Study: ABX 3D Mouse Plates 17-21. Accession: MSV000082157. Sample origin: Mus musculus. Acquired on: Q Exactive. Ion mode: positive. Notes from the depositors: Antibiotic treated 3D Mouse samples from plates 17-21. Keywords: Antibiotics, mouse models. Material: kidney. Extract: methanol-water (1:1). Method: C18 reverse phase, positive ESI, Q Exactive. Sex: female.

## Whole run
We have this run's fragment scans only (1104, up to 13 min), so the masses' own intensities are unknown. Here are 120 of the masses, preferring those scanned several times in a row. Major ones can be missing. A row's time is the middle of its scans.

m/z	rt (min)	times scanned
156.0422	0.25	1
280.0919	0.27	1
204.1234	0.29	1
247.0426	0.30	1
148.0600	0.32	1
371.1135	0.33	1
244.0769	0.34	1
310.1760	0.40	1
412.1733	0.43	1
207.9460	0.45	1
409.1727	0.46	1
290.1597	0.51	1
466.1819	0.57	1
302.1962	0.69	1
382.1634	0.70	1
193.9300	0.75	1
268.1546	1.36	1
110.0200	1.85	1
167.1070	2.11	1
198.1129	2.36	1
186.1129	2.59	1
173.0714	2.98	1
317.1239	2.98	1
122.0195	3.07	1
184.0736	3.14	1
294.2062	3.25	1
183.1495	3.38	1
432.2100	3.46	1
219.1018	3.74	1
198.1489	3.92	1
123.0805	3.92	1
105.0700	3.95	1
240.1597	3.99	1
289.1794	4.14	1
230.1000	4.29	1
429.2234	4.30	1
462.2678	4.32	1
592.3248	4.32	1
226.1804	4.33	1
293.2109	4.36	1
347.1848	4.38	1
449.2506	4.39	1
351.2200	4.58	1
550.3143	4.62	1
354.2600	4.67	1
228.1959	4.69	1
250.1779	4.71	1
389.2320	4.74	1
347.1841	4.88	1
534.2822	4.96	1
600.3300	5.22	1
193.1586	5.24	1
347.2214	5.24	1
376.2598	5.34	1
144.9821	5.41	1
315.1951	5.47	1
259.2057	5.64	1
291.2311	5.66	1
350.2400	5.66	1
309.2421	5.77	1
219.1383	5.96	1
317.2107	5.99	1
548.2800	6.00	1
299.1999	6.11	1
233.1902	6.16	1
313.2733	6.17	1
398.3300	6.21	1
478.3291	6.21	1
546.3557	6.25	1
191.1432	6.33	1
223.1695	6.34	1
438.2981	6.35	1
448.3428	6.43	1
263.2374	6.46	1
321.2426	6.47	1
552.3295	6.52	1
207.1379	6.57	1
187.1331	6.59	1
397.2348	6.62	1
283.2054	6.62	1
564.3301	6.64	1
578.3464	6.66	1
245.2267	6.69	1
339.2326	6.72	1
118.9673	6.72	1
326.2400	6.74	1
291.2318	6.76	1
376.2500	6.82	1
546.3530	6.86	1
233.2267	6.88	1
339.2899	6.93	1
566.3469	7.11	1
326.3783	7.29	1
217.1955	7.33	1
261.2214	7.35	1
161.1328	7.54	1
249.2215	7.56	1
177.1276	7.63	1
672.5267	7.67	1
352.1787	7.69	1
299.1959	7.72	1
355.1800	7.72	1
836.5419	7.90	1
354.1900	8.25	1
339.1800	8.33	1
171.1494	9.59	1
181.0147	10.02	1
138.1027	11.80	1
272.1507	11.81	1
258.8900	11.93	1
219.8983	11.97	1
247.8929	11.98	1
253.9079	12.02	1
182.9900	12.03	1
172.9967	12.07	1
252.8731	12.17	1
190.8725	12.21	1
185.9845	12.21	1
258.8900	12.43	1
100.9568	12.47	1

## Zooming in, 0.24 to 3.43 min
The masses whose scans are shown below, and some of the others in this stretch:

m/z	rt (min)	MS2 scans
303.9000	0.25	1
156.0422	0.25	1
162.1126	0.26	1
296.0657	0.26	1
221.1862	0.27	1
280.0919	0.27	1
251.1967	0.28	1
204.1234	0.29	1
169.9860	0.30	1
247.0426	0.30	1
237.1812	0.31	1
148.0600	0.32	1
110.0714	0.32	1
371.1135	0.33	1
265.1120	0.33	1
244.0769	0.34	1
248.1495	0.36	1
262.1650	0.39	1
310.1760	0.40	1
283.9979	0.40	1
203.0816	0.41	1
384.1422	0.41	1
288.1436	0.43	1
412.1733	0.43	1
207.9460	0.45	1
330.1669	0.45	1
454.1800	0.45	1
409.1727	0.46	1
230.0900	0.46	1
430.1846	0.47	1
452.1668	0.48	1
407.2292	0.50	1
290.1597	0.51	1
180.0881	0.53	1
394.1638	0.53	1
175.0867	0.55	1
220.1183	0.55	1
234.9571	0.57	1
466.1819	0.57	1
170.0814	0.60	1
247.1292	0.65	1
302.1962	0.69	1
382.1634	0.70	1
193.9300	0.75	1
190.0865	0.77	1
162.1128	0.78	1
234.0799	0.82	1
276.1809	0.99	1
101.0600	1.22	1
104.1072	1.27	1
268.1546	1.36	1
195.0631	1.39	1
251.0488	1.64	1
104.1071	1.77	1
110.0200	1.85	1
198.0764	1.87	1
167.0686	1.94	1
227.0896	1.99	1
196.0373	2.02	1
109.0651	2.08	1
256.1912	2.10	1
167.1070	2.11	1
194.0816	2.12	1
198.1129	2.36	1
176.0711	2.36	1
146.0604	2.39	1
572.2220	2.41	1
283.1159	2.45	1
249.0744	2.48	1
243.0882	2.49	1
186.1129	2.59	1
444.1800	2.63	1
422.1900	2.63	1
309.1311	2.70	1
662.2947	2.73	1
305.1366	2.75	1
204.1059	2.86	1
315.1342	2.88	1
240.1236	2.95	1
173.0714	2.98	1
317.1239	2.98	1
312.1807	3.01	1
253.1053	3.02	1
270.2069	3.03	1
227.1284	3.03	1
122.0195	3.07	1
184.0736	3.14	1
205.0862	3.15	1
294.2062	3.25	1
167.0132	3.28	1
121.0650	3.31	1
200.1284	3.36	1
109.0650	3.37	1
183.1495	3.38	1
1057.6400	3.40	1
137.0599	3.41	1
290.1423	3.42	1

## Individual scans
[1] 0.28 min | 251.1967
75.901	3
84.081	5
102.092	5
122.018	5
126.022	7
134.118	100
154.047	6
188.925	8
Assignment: The ion is C11H27N2O4+. Likely class: Carboxylic acids and derivatives.
Assigned peaks:
- m/z 134.118 C6H16NO2+
- m/z 102.092 C5H12NO+
- m/z 84.081 C5H10N+
Chance of each structure for C11H23NO4 [M+NH4]+:
- tert-butyl N,N-bis(2-methoxyethyl)carbamate, COCCN(CCOC)C(=O)OC(C)(C)C, p=0.31
- not listed, p=0.69

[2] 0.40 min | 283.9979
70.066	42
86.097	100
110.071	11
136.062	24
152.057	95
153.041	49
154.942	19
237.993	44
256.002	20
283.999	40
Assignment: Losses from the precursor: CO to 256.002, CH2O2 to 237.993. Low-mass fragments fit 70.066 C4H8N+. Commonly read as 70.066 (proline immonium), though other structures fit. Formula: undetermined. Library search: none.

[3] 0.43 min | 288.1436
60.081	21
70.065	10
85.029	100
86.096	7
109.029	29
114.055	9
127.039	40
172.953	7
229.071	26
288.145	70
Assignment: The ion is C13H22NO6+. Likely class: Fatty Acyls.
Assigned peaks:
- m/z 288.145 C13H22NO6+ (precursor)
- m/z 229.071 C10H13O6+ (loss of C3H9N)
- m/z 127.039 C6H7O3+
- m/z 114.055 C5H8NO2+
- m/z 109.029 C6H5O2+
- m/z 86.096 C5H12N+
- m/z 85.029 C4H5O2+
- m/z 70.065 C4H8N+
- m/z 60.081 C3H10N+

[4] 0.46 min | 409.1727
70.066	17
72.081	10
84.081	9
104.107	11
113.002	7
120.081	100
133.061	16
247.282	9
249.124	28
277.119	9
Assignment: Ion formula probably C18H25N4O7+.
Assigned peaks:
- m/z 277.119 C14H17N2O4+
- m/z 249.124 C13H17N2O3+
- m/z 133.061 C4H9N2O3+
- m/z 120.081 C8H10N+
- m/z 104.107 C5H14NO+
- m/z 84.081 C5H10N+
- m/z 72.081 C4H10N+
- m/z 70.066 C4H8N+
Chance of each structure for C18H24N4O7 [M+H]+:
- Glu-Phe-Asn, NC(=O)CC(NC(=O)C(Cc1ccccc1)NC(=O)C(N)CCC(=O)O)C(=O)O, p=0.16
- Phe-Glu-Asn, NC(=O)CC(NC(=O)C(CCC(=O)O)NC(=O)C(N)Cc1ccccc1)C(=O)O, p=0.05
- not listed, p=0.79

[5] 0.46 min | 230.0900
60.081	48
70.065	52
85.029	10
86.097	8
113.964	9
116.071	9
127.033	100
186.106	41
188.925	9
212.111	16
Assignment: Low-mass fragments fit 85.029 C4H5O2+, 70.065 C4H8N+, 60.081 C3H10N+. Commonly read as 70.065 (proline immonium), though other structures fit. Formula: undetermined. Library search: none.

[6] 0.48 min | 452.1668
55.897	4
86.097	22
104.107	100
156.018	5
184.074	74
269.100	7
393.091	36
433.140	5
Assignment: Low-mass fragments fit 104.107 C5H14NO+, 86.097 C5H12N+. Commonly read as 104.107 (choline), though other structures fit. Formula: undetermined. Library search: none.

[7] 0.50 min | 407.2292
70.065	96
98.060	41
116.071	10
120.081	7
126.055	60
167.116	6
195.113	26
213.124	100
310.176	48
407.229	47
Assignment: Ion C20H31N4O5+, likely [M+H]+ of C20H30N4O5; structure open.
Assigned peaks:
- m/z 407.229 C20H31N4O5+ (precursor)
- m/z 310.176 C15H24N3O4+ (loss of C5H7NO)
- m/z 213.124 C10H17N2O3+
- m/z 195.113 C10H15N2O2+
- m/z 126.055 C6H8NO2+
- m/z 120.081 C8H10N+
- m/z 116.071 C5H10NO2+
- m/z 98.060 C5H8NO+
- m/z 70.065 C4H8N+
Chance of each structure for C20H30N4O5 [M+H]+:
- O=C(O)C1CCCN1C(=O)C1CCCN1C(=O)C1CCCN1C(=O)C1CCCN1 (in silico), p=0.22
- O=C(OC(=O)C1CCCN1C(=O)C1CCCN1)C1CCCN1C(=O)C1CCCN1, p=0.04
- not listed, p=0.74

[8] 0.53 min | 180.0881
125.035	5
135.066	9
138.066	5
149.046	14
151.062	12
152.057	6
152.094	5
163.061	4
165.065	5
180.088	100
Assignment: Ion C7H10N5O+, likely [M+H]+ of C7H9N5O; structure open.
Assigned peaks:
- m/z 180.088 C7H10N5O+ (precursor)
- m/z 165.065 C6H7N5O+•
- m/z 163.061 C7H7N4O+ (loss of NH3)
- m/z 152.094 C6H10N5+ (loss of CO)
- m/z 152.057 C5H6N5O+ (loss of C2H4)
- m/z 151.062 C6H7N4O+ (loss of CH3N)
- m/z 149.046 C6H5N4O+ (loss of CH5N)
- m/z 138.066 C6H8N3O+ (loss of CH2N2)
- m/z 135.066 C6H7N4+ (loss of CH3NO)

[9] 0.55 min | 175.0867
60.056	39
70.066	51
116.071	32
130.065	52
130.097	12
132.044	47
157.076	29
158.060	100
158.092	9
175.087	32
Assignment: The ion is C10H11N2O+.
Assigned peaks:
- m/z 175.087 C10H11N2O+ (precursor)
- m/z 158.060 C10H8NO+ (loss of NH3)
- m/z 157.076 C10H9N2+ (loss of H2O)
- m/z 132.044 C8H6NO+ (loss of C2H5N)
- m/z 130.065 C9H8N+ (loss of CH3NO)
- m/z 70.066 C4H8N+

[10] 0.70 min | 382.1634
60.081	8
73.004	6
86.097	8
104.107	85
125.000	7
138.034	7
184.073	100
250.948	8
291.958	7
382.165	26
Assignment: Ranked ion formulas (unconfirmed): C15H29NO8P+ 0.55. Under C15H29NO8P+: assigned ions: 184.073 C5H15NO4P+, 125.000 C2H6O4P+, 104.107 C5H14NO+, 86.097 C5H12N+, 60.081 C3H10N+. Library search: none.

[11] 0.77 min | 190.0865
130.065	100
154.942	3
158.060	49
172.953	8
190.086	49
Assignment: The ion is C11H12NO2+.
Assigned peaks:
- m/z 190.086 C11H12NO2+ (precursor)
- m/z 158.060 C10H8NO+ (loss of CH4O)
- m/z 130.065 C9H8N+ (loss of C2H4O2)
Chance of each structure for C11H11NO2 [M+H]+:
- 1-(1H-indol-3-yl)-2-methoxyethanone, COCC(=O)c1c[nH]c2ccccc12, p=0.07
- Methyl 2-(1H-indol-2-yl)acetate, COC(=O)Cc1cc2ccccc2[nH]1, p=0.03
- not listed, p=0.90

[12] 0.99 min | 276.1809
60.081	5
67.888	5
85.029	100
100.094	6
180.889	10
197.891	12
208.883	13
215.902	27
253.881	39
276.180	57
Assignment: acylcarnitine; CAR 6:0;O; C13H25NO5; [M+H]+.
Assigned peaks:
- m/z 276.180 C13H26NO5+ (precursor)
- m/z 85.029 C4H5O2+
- m/z 60.081 C3H10N+

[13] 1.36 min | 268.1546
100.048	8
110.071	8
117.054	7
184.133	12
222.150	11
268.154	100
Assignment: Ion formula probably C14H22NO4+. Likely class: Carboxylic acids and derivatives.
Assigned peaks:
- m/z 268.154 C14H22NO4+ (precursor)
- m/z 222.150 C13H20NO2+ (loss of CH2O2)
- m/z 184.133 C10H18NO2+ (loss of C4H4O2)
- m/z 117.054 C5H9O3+
Chance of each structure for C14H21NO4 [M+H]+:
- O=C(O)CCCCCN1C(=O)C2CCCCC2C1=O, p=0.11
- not listed, p=0.89

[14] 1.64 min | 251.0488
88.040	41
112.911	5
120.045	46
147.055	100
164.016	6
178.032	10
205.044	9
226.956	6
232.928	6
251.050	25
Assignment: Ion C11H11N2O3S+, likely [M+H]+ of C11H10N2O3S; structure open.
Assigned peaks:
- m/z 251.050 C11H11N2O3S+ (precursor)
- m/z 205.044 C10H9N2OS+ (loss of CH2O2)
- m/z 178.032 C9H8NOS+ (loss of C2H3NO2)
- m/z 164.016 C8H6NOS+ (loss of C3H5NO2)
- m/z 147.055 C8H7N2O+
- m/z 120.045 C7H6NO+
- m/z 88.040 C3H6NO2+
Chance of each structure for C11H10N2O3S [M+H]+:
- O=C(O)C1CSC2(N1)C(=O)Nc1ccccc12, p=0.26
- O=C(O)C1CSC2Nc3ccccc3C(=O)N21 (in silico), p=0.09
- not listed, p=0.65

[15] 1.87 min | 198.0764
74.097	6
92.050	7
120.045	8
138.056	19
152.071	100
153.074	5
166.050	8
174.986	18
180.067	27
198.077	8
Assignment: Ion C9H12NO4+, likely [M+H]+ of C9H11NO4; structure open.
Assigned peaks:
- m/z 198.077 C9H12NO4+ (precursor)
- m/z 180.067 C9H10NO3+ (loss of H2O)
- m/z 166.050 C8H8NO3+ (loss of CH4O)
- m/z 152.071 C8H10NO2+ (loss of CH2O2)
- m/z 138.056 C7H8NO2+ (loss of C2H4O2)
- m/z 120.045 C7H6NO+ (loss of C2H6O3)
- m/z 92.050 C6H6N+

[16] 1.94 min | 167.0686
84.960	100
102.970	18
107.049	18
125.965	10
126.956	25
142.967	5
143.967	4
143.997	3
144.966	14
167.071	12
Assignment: Reads as inorganic or metal-containing ion.

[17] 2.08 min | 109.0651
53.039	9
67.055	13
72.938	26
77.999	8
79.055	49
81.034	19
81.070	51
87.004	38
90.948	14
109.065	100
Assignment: Ion C7H9O+, likely [M+H]+ of C7H8O; structure open.
Assigned peaks:
- m/z 109.065 C7H9O+ (precursor)
- m/z 81.070 C6H9+ (loss of CO)
- m/z 81.034 C5H5O+ (loss of C2H4)
- m/z 79.055 C6H7+ (loss of CH2O)
- m/z 67.055 C5H7+ (loss of C2H2O)
- m/z 53.039 C4H5+ (loss of C3H4O)
Chance of each structure for C7H8O [M+H]+:
- 2-Allylfuran, C=CCc1ccco1, p=0.06
- 3-prop-2-enylfuran, C=CCc1ccoc1, p=0.04
- not listed, p=0.90

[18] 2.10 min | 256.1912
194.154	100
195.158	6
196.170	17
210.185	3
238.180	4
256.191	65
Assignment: C14H26NO3+ fits the precursor's mass; [M+H]+ of C14H25NO3. Structure not assigned.
Assigned peaks:
- m/z 256.191 C14H26NO3+ (precursor)
- m/z 238.180 C14H24NO2+ (loss of H2O)
- m/z 196.170 C12H22NO+ (loss of C2H4O2)
- m/z 194.154 C12H20NO+ (loss of C2H6O2)

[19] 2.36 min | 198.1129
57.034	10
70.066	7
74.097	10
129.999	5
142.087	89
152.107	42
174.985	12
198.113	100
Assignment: The ion is C10H16NO3+.
Assigned peaks:
- m/z 198.113 C10H16NO3+ (precursor)
- m/z 152.107 C9H14NO+ (loss of CH2O2)
- m/z 142.087 C7H12NO2+ (loss of C3H4O)
- m/z 74.097 C4H12N+
- m/z 70.066 C4H8N+
- m/z 57.034 C3H5O+

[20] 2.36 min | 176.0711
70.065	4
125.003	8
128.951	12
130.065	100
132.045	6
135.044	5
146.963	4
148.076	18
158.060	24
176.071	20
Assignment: Ion C10H10NO2+, likely [M+H]+ of C10H9NO2; structure open.
Assigned peaks:
- m/z 176.071 C10H10NO2+ (precursor)
- m/z 158.060 C10H8NO+ (loss of H2O)
- m/z 148.076 C9H10NO+ (loss of CO)
- m/z 135.044 C8H7O2+ (loss of C2H3N)
- m/z 132.045 C8H6NO+ (loss of C2H4O)
- m/z 130.065 C9H8N+ (loss of CH2O2)

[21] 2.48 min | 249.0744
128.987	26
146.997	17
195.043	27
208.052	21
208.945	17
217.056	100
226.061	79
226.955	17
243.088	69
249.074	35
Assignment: Losses from the precursor: 3 H2O to 195.043. Formula: undetermined. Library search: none.

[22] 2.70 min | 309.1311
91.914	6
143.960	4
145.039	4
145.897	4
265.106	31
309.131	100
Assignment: Ion formula probably C14H22NaO6+.
Assigned peaks:
- m/z 309.131 C14H22NaO6+ (precursor)
- m/z 265.106 C12H18NaO5+ (loss of C2H4O)

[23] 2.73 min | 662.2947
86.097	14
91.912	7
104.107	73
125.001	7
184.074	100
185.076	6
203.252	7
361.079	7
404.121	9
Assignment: Low-mass fragments fit 104.107 C5H14NO+, 86.097 C5H12N+. Commonly read as 104.107 (choline), though other structures fit. Formula: undetermined. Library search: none.

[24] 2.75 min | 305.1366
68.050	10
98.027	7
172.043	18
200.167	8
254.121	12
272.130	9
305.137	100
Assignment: Ion formula probably C15H22NaO5+. Another ion of the same compound would help confirm this.

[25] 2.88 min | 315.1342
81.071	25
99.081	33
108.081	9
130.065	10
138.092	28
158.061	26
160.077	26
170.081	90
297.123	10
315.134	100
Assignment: Ion C17H19N2O4+, likely [M+H]+ of C17H18N2O4; structure open.
Assigned peaks:
- m/z 315.134 C17H19N2O4+ (precursor)
- m/z 297.123 C17H17N2O3+ (loss of H2O)
- m/z 170.081 C8H12NO3+
- m/z 160.077 C10H10NO+
- m/z 158.061 C10H8NO+
- m/z 138.092 C8H12NO+
- m/z 130.065 C9H8N+
- m/z 108.081 C7H10N+
- m/z 99.081 C6H11O+
- m/z 81.071 C6H9+

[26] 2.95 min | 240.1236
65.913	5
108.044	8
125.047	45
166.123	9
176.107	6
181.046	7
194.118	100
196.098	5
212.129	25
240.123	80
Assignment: Ion C12H18NO4+, likely [M+H]+ of C12H17NO4; structure open. Likely class: Carboxylic acids and derivatives.
Assigned peaks:
- m/z 240.123 C12H18NO4+ (precursor)
- m/z 212.129 C11H18NO3+ (loss of CO)
- m/z 196.098 C10H14NO3+ (loss of C2H4O)
- m/z 194.118 C11H16NO2+ (loss of CH2O2)
- m/z 176.107 C11H14NO+ (loss of CH2O2 + H2O)
- m/z 166.123 C10H16NO+ (loss of C2H2O3)
- m/z 125.047 C6H7NO2+•
- m/z 108.044 C6H6NO+
Chance of each structure for C12H17NO4 [M+H]+:
- CC(C)CC(Nc1ccc(O)c(O)c1)C(=O)O (in silico), p=0.16
- not listed, p=0.84

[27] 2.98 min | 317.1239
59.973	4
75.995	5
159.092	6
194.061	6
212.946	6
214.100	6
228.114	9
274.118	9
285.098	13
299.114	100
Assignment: Ion C15H17N4O4+, likely [M+H]+ of C15H16N4O4; structure open. Likely class: Pteridines and derivatives.
Assigned peaks:
- m/z 299.114 C15H15N4O3+ (loss of H2O)
- m/z 285.098 C14H13N4O3+ (loss of CH4O)
- m/z 274.118 C14H16N3O3+ (loss of HNCO)
- m/z 228.114 C13H14N3O+ (loss of C2H3NO3)
- m/z 159.092 C10H11N2+

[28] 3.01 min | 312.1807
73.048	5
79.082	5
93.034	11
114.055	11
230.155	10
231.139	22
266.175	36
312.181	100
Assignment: Ion formula probably C16H26NO5+.
Assigned peaks:
- m/z 312.181 C16H26NO5+ (precursor)
- m/z 266.175 C15H24NO3+ (loss of CH2O2)
- m/z 231.139 C15H19O2+
- m/z 230.155 C15H20NO+
- m/z 114.055 C5H8NO2+
- m/z 93.034 C6H5O+

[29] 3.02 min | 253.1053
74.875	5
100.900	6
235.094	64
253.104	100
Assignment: Ion formula probably C11H18NaO5+.
Assigned peaks:
- m/z 253.104 C11H18NaO5+ (precursor)
- m/z 235.094 C11H16NaO4+ (loss of H2O)

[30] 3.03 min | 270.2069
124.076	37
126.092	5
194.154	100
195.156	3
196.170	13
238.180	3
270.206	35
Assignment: Ion formula probably C15H28NO3+.
Assigned peaks:
- m/z 270.206 C15H28NO3+ (precursor)
- m/z 196.170 C12H22NO+ (loss of C3H6O2)
- m/z 194.154 C12H20NO+ (loss of C3H8O2)
- m/z 126.092 C7H12NO+
- m/z 124.076 C7H10NO+

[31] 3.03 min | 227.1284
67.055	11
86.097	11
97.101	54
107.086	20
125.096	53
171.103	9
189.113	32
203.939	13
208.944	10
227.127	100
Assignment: Low-mass fragments fit 125.096 C8H13O+, 107.086 C8H11+, 97.101 C7H13+, 86.097 C5H12N+, 67.055 C5H7+. Commonly read as 86.097 (leucine or isoleucine immonium), though other structures fit. Formula: undetermined. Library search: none.

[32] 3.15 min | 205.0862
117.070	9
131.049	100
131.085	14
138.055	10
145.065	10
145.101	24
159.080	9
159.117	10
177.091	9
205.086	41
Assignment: The ion is C12H13O3+.
Assigned peaks:
- m/z 205.086 C12H13O3+ (precursor)
- m/z 177.091 C11H13O2+ (loss of CO)
- m/z 159.080 C11H11O+ (loss of CH2O2)
- m/z 145.065 C10H9O+ (loss of C2H4O2)
- m/z 131.085 C10H11+ (loss of C2H2O3)
- m/z 131.049 C9H7O+ (loss of C3H6O2)
- m/z 117.070 C9H9+ (loss of C3H4O3)

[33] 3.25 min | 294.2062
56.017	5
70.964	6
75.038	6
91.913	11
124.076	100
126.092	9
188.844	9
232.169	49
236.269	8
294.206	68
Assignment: The ion is C17H28NO3+.
Assigned peaks:
- m/z 294.206 C17H28NO3+ (precursor)
- m/z 232.169 C15H22NO+ (loss of C2H6O2)
- m/z 126.092 C7H12NO+
- m/z 124.076 C7H10NO+

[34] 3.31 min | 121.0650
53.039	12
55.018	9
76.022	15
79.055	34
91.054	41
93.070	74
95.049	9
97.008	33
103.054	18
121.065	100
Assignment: The ion is C8H9O+. Likely class: Benzene and substituted derivatives.
Assigned peaks:
- m/z 121.065 C8H9O+ (precursor)
- m/z 103.054 C8H7+ (loss of H2O)
- m/z 95.049 C6H7O+ (loss of C2H2)
- m/z 93.070 C7H9+ (loss of CO)
- m/z 91.054 C7H7+ (loss of CH2O)
- m/z 79.055 C6H7+ (loss of C2H2O)
- m/z 55.018 C3H3O+ (loss of C5H6)
- m/z 53.039 C4H5+ (loss of C4H4O)

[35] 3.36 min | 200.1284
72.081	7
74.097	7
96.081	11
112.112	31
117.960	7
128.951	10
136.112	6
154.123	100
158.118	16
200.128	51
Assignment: Ion C10H18NO3+, likely [M+H]+ of C10H17NO3; structure open. Likely class: Carboxylic acids and derivatives.
Assigned peaks:
- m/z 200.128 C10H18NO3+ (precursor)
- m/z 158.118 C8H16NO2+ (loss of C2H2O)
- m/z 154.123 C9H16NO+ (loss of CH2O2)
- m/z 136.112 C9H14N+ (loss of CH2O2 + H2O)
- m/z 112.112 C7H14N+ (loss of C3H4O3)
- m/z 96.081 C6H10N+
- m/z 74.097 C4H12N+
- m/z 72.081 C4H10N+
Chance of each structure for C10H17NO3 [M+H]+:
- CC(=O)CC(C)=NC(C(=O)O)C(C)C (in silico), p=0.15
- not listed, p=0.85

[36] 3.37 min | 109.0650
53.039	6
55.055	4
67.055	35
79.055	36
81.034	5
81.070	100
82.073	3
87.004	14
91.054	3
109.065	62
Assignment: The ion is C7H9O+.
Assigned peaks:
- m/z 109.065 C7H9O+ (precursor)
- m/z 81.070 C6H9+ (loss of CO)
- m/z 81.034 C5H5O+ (loss of C2H4)
- m/z 79.055 C6H7+ (loss of CH2O)
- m/z 67.055 C5H7+ (loss of C2H2O)
- m/z 53.039 C4H5+ (loss of C3H4O)

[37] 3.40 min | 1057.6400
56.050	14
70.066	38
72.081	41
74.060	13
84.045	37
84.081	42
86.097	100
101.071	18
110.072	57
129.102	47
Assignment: Low-mass fragments fit 129.102 C6H13N2O+, 110.072 C5H8N3+, 101.071 C4H9N2O+, 86.097 C5H12N+, 84.081 C5H10N+, 84.045 C4H6NO+, 74.060 C3H8NO+, 72.081 C4H10N+, 70.066 C4H8N+, 56.050 C3H6N+. Commonly read as 110.072 (histidine immonium), 86.097 (leucine or isoleucine immonium), 84.081 (lysine or pipecolate immonium), though other structures fit. Formula: undetermined. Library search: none.

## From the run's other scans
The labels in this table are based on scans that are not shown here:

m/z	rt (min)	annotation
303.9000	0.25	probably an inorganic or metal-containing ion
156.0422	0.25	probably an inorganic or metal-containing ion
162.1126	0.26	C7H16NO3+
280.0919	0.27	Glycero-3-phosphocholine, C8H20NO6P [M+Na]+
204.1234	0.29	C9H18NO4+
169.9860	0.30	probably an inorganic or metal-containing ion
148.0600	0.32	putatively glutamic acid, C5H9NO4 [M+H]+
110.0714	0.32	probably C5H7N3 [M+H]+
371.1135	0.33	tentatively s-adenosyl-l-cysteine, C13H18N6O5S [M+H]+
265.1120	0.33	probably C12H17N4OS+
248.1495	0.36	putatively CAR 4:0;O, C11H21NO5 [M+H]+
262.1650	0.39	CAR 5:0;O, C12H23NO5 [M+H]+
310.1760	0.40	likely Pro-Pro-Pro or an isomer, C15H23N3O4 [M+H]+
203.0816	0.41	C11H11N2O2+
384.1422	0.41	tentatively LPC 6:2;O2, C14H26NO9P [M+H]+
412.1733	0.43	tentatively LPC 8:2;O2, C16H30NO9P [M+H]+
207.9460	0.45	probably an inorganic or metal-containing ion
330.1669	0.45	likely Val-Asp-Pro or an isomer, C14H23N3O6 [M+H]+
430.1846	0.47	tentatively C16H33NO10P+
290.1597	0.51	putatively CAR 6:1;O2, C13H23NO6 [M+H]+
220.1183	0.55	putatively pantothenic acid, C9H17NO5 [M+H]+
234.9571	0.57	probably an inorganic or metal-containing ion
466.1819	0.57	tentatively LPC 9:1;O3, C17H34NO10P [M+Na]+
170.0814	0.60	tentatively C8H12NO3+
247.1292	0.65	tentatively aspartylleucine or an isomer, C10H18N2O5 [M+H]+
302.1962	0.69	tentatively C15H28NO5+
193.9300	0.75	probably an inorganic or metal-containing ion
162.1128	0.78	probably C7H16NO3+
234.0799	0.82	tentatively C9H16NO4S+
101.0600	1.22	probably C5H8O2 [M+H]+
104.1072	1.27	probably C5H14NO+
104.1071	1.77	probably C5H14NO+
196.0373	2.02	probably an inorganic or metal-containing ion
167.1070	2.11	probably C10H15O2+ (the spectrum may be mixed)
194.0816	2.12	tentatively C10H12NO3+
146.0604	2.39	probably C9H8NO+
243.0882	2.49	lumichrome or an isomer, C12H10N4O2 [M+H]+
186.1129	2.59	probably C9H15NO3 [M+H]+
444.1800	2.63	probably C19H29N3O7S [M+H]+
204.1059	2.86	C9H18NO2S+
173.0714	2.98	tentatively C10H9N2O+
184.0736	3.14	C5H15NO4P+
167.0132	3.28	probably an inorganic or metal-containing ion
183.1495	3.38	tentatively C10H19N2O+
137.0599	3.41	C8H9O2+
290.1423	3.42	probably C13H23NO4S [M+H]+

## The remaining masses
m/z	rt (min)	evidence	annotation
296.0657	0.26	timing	probably [M+K]+ of the molecule that gives 280.0919 (Glycero-3-phosphocholine)
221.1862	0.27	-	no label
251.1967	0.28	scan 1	C11H27N2O4+
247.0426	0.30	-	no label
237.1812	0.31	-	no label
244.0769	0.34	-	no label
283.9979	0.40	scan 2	no label
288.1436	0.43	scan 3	C13H22NO6+
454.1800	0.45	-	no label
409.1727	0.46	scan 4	tentatively C18H25N4O7+
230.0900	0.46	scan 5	no label
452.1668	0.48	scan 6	no label
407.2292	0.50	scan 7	probably C20H30N4O5 [M+H]+
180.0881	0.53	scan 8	probably C7H9N5O [M+H]+
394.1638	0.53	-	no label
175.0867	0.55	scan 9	C10H11N2O+
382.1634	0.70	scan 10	no label
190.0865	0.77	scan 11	C11H12NO2+
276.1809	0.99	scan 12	CAR 6:0;O, C13H25NO5 [M+H]+
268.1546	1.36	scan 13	tentatively C14H22NO4+
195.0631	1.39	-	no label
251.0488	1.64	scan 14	probably C11H10N2O3S [M+H]+
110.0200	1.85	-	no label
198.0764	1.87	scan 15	probably C9H11NO4 [M+H]+
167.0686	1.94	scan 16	probably an inorganic or metal-containing ion
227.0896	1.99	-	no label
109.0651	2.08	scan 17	probably C7H8O [M+H]+
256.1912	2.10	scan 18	probably C14H25NO3 [M+H]+
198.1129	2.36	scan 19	C10H16NO3+
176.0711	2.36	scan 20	probably C10H9NO2 [M+H]+
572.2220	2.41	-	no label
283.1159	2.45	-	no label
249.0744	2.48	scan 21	no label
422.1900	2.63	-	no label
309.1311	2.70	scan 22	tentatively C14H22NaO6+
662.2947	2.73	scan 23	no label
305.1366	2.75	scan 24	tentatively C15H22NaO5+
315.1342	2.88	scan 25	probably C17H18N2O4 [M+H]+
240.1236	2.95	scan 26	probably C12H17NO4 [M+H]+
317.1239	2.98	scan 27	probably C15H16N4O4 [M+H]+
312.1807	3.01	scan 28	tentatively C16H26NO5+
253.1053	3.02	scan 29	tentatively C11H18NaO5+
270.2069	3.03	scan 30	tentatively C15H28NO3+
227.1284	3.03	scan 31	no label
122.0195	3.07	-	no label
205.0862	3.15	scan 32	C12H13O3+
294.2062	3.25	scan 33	C17H28NO3+
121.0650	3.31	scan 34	C8H9O+
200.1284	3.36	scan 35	probably C10H17NO3 [M+H]+
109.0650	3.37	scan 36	C7H9O+
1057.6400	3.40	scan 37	no label

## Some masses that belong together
- At 0.27 min, 2 masses probably come from one molecule, Glycero-3-phosphocholine (C8H20NO6P): 280.0919 [M+Na]+ and 296.0657 [M+K]+.